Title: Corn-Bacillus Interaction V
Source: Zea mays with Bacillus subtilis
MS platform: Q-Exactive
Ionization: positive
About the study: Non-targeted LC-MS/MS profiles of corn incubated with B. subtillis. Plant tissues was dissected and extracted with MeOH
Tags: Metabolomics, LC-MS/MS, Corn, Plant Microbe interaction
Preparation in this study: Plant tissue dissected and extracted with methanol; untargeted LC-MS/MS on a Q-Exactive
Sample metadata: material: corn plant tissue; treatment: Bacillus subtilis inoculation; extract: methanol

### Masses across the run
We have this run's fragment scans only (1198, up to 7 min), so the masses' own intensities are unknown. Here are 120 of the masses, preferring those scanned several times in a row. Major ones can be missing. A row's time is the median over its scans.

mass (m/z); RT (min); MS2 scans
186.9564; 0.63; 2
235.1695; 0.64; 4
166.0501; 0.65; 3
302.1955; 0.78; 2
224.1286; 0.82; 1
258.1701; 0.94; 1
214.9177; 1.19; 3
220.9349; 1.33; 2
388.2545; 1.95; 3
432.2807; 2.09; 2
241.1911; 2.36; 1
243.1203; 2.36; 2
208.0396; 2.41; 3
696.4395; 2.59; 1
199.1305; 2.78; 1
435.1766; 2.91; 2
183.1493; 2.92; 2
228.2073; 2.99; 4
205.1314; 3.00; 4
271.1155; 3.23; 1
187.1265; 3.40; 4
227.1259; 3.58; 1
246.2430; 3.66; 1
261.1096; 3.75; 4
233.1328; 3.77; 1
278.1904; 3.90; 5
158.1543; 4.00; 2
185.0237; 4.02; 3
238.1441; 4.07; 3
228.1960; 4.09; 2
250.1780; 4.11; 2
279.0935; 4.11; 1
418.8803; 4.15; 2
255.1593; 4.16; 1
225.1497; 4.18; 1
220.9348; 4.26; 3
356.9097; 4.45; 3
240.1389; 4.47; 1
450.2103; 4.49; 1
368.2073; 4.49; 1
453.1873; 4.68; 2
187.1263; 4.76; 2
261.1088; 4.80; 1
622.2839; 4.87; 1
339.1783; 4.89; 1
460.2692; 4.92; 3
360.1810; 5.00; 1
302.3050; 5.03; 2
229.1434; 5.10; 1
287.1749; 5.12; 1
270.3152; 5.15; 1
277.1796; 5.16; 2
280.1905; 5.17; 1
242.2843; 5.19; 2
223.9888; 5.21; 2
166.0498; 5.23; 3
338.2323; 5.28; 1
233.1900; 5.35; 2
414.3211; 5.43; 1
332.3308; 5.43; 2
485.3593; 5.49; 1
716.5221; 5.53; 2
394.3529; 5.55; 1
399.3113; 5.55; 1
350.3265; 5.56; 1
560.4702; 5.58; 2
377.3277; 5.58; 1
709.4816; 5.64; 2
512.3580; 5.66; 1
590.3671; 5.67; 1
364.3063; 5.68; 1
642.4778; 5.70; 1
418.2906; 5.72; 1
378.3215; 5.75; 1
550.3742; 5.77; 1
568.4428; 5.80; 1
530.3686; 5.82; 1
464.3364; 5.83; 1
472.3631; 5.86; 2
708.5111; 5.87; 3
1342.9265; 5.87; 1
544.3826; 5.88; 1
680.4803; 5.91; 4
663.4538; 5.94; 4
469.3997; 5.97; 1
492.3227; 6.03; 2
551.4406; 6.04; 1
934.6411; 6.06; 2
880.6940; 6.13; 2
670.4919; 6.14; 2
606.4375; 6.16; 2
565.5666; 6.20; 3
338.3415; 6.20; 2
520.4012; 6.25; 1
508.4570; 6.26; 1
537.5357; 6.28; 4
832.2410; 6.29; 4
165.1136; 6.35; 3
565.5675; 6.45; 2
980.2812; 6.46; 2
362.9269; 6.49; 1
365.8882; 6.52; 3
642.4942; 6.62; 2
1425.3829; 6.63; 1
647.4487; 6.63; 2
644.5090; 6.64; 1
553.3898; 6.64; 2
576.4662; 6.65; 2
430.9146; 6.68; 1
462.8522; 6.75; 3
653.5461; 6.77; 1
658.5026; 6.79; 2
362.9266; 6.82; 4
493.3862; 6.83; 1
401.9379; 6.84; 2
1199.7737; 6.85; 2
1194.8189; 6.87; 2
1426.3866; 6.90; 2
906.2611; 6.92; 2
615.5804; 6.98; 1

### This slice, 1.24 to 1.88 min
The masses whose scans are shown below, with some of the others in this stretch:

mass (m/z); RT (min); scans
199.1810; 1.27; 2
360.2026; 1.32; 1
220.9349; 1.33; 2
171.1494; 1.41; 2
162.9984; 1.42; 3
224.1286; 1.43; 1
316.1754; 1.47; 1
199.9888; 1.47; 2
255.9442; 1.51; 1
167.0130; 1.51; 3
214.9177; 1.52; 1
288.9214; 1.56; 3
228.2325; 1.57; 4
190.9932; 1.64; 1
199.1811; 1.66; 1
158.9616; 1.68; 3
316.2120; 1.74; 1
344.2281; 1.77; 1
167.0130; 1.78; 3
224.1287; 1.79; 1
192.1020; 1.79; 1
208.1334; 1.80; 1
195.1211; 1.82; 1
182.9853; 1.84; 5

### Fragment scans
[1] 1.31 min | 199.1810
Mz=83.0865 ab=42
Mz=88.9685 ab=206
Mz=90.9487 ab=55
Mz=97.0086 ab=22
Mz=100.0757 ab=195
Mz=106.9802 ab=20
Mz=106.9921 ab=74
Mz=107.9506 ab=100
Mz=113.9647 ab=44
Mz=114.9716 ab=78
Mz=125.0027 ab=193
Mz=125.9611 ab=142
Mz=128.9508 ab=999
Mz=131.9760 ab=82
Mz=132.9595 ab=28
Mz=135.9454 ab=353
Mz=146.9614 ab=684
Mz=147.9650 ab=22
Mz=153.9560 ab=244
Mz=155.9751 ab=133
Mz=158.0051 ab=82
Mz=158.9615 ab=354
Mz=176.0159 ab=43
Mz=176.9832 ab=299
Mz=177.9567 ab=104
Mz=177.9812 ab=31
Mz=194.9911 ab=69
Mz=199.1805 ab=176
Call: Tentative composition C11H23N2O+. The call may need more than this one scan. Much of the strong signal is not assigned to this ion.

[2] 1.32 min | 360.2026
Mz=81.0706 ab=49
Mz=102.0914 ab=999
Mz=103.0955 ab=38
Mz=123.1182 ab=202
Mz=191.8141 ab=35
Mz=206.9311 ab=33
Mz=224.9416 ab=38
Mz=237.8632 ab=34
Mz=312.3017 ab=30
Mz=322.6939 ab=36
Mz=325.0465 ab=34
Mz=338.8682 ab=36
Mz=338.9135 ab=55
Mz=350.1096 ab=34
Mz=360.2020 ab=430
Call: Tentative composition C17H30NO7+. A better scan would help confirm this.
Peaks: 360.2020 = C17H30NO7+ (precursor); 102.0914 = C5H12NO+; 81.0706 = C6H9+

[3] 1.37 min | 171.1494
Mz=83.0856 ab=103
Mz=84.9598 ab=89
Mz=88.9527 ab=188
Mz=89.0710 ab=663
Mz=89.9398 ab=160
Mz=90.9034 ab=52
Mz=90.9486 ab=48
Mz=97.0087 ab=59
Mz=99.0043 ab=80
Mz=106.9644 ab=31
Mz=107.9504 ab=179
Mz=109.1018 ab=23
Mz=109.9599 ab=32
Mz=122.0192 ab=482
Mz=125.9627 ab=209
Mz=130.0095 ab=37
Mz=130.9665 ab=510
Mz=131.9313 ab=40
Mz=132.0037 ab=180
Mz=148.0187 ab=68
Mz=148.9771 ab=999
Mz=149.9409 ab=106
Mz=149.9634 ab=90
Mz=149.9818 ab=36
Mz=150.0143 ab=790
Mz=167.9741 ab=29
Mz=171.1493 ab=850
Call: Tentative composition C9H19N2O+. A better scan would help confirm this. Much of the strong signal is not assigned to this ion.

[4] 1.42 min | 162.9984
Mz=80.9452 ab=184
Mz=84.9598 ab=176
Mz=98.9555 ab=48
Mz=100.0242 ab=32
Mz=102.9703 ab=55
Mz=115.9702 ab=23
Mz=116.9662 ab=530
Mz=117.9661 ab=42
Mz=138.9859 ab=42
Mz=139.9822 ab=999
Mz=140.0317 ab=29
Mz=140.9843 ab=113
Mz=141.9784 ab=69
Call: Likely inorganic or metal-containing ion.

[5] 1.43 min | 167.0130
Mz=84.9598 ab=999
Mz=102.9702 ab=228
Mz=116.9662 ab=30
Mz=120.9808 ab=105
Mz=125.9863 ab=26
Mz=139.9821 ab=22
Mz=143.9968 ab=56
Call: Likely inorganic or metal-containing ion.

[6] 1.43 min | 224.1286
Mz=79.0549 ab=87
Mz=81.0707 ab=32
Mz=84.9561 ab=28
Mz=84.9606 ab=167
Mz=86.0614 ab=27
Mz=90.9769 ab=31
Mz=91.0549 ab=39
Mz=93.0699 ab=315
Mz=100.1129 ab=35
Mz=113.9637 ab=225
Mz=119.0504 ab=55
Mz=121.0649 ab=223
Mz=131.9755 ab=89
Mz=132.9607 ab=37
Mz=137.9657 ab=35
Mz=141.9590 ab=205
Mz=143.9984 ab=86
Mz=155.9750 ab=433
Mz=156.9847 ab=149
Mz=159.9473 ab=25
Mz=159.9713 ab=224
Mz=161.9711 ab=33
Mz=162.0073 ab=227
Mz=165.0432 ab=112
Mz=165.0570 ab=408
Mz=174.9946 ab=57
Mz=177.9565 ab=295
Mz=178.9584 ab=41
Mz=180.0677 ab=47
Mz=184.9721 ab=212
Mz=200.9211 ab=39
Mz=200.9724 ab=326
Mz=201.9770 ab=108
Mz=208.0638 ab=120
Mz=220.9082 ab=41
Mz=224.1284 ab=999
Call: Tentative composition C12H18NO3+. Another ion of the same compound would help confirm this. Much of the strong signal is not assigned to this ion.

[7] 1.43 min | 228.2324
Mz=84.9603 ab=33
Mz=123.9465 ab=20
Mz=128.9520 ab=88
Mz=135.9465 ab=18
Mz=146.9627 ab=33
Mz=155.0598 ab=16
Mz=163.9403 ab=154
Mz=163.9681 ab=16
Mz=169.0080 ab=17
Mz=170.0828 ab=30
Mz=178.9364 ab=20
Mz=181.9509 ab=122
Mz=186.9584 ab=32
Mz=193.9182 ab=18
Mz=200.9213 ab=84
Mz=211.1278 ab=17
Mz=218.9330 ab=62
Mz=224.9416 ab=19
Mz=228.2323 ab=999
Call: Likely inorganic or metal-containing ion.

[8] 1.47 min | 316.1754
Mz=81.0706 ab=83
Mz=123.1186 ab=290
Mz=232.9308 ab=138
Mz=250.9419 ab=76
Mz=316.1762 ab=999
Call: Tentative composition C15H26NO6+. A better scan would help confirm this.

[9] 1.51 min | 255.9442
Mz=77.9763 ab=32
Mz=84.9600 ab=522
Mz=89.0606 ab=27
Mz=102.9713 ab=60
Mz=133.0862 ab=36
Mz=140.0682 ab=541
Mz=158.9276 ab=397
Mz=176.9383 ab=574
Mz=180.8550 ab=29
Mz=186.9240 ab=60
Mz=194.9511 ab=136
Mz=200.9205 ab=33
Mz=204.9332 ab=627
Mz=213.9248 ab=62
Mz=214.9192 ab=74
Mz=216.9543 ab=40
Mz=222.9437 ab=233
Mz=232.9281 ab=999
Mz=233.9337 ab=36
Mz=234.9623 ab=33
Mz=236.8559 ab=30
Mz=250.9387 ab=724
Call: Likely inorganic or metal-containing ion.

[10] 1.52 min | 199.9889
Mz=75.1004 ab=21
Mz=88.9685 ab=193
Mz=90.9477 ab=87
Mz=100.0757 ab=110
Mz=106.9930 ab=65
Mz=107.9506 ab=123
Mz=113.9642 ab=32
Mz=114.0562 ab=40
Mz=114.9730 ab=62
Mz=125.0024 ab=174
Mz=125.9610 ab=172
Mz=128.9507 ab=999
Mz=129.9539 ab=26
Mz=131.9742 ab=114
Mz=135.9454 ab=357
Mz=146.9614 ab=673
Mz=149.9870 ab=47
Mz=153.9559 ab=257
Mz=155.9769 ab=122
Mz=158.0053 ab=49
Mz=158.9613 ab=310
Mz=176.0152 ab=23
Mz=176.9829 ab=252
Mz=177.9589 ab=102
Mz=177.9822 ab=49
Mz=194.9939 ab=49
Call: Likely inorganic or metal-containing ion.

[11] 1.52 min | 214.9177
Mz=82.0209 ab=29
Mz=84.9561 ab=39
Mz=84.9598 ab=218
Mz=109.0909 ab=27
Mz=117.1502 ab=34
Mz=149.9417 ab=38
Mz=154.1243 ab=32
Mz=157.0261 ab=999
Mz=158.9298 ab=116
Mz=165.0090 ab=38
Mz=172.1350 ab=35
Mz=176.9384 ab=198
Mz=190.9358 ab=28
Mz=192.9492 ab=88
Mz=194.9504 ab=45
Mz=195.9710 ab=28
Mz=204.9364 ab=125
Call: Likely inorganic or metal-containing ion.

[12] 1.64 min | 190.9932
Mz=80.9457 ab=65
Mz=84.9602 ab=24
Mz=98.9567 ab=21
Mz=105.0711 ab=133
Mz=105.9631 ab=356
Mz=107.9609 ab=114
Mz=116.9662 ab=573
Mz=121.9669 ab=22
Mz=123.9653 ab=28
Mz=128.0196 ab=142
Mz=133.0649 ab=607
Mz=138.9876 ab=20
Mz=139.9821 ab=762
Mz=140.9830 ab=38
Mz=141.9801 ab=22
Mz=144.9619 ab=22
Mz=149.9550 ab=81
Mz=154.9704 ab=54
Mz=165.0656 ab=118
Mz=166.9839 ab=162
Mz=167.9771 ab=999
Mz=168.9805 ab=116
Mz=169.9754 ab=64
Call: Likely inorganic or metal-containing ion.

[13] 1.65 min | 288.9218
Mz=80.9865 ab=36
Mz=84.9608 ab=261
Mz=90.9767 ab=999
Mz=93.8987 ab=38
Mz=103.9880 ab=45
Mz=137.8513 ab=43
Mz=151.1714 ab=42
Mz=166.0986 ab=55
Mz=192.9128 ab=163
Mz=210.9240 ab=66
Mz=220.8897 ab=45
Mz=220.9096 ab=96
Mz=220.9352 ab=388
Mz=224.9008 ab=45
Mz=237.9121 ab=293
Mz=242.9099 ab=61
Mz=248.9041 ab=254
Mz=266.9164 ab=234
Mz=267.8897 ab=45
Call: Likely inorganic or metal-containing ion. A better scan would help confirm this.

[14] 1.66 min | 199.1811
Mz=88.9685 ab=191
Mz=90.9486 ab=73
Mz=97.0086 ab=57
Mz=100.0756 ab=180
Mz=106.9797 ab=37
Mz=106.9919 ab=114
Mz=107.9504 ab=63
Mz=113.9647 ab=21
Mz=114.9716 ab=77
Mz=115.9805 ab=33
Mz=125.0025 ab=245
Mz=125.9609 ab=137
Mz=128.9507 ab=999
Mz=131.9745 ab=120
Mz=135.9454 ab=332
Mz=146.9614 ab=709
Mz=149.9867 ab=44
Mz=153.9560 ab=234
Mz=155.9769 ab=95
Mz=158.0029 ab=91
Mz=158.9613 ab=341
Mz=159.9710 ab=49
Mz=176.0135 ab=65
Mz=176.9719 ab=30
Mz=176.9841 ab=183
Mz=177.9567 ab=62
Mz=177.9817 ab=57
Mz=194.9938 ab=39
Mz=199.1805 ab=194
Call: Tentative composition C11H23N2O+. The call may need more than this one scan. Much of the strong signal is not assigned to this ion.

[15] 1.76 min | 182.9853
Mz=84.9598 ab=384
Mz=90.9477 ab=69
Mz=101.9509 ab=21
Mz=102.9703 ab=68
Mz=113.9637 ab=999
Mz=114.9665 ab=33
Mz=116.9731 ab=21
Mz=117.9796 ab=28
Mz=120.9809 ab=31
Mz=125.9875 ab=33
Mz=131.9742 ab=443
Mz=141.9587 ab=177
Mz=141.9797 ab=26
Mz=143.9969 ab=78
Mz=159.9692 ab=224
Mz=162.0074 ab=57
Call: Likely inorganic or metal-containing ion.

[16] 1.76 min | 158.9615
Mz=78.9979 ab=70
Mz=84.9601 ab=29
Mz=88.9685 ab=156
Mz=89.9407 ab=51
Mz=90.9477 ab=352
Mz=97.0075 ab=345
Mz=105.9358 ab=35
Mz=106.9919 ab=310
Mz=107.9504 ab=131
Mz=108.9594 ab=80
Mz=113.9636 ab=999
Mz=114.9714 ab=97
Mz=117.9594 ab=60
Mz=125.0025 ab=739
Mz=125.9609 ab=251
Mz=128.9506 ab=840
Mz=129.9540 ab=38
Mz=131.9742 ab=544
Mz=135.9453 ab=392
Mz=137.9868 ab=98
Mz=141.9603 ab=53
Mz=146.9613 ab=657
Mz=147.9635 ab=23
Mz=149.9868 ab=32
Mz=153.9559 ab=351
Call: Likely salt cluster ion.

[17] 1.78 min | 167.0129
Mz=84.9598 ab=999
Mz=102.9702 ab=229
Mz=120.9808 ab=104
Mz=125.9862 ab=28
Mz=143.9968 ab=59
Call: Likely inorganic or metal-containing ion.

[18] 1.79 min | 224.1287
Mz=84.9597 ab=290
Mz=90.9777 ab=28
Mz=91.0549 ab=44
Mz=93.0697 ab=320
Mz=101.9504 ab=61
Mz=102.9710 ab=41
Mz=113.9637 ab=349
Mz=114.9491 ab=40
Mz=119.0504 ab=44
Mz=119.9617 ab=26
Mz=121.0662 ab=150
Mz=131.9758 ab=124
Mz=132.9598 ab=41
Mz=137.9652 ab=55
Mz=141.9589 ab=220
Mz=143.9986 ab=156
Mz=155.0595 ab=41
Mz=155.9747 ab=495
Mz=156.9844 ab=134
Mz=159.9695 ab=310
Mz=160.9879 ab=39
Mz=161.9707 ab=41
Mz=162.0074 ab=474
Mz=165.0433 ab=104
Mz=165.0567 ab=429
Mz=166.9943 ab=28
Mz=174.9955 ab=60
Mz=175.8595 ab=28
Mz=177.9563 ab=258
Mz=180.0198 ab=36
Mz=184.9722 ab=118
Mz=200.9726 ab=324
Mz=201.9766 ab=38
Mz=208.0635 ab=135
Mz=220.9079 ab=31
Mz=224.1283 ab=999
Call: Tentative composition C12H18NO3+. The call may need more than this one scan. Much of the strong signal is not assigned to this ion.

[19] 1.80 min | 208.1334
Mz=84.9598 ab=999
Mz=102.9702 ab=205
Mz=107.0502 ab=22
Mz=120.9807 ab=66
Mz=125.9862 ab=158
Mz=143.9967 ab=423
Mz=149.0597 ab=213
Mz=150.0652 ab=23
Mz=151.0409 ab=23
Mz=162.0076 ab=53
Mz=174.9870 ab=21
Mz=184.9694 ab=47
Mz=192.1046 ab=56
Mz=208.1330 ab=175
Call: Tentative composition C12H18NO2+. Much of the strong signal is not assigned to this ion.

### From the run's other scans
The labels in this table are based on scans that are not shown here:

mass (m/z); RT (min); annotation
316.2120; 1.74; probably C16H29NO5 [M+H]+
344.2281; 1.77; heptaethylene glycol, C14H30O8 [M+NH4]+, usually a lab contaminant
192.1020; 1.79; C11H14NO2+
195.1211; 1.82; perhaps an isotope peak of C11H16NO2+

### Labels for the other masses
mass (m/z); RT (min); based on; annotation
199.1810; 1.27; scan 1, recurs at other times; tentatively C11H23N2O+ (the spectrum may be mixed) (perhaps background, or a peak's tail)
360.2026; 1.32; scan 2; tentatively C17H30NO7+
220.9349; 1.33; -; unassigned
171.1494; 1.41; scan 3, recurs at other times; tentatively C9H19N2O+ (the spectrum may be mixed) (perhaps background, or a peak's tail)
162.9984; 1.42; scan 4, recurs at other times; probably an inorganic or metal-containing ion (perhaps background, or a peak's tail)
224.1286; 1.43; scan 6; tentatively C12H18NO3+ (the spectrum may be mixed)
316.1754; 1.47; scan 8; tentatively C15H26NO6+
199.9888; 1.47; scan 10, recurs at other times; probably an inorganic or metal-containing ion (perhaps background, or a peak's tail)
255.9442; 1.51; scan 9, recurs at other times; probably an inorganic or metal-containing ion (perhaps background, or a peak's tail)
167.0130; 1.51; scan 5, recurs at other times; probably an inorganic or metal-containing ion (perhaps background, or a peak's tail)
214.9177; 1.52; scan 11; probably an inorganic or metal-containing ion
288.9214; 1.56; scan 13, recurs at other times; probably an inorganic or metal-containing ion (perhaps background, or a peak's tail)
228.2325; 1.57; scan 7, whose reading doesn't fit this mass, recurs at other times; unassigned (perhaps background, or a peak's tail)
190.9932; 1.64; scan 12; probably an inorganic or metal-containing ion
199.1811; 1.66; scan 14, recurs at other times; tentatively C11H23N2O+ (the spectrum may be mixed) (perhaps background, or a peak's tail)
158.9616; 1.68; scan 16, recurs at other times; probably a salt cluster ion (perhaps background, or a peak's tail)
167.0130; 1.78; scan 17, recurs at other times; probably an inorganic or metal-containing ion (perhaps background, or a peak's tail)
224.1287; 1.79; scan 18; tentatively C12H18NO3+ (the spectrum may be mixed)
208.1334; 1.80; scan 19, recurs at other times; tentatively C12H18NO2+ (the spectrum may be mixed) (perhaps background, or a peak's tail)
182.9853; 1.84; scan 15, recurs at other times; probably an inorganic or metal-containing ion (perhaps background, or a peak's tail)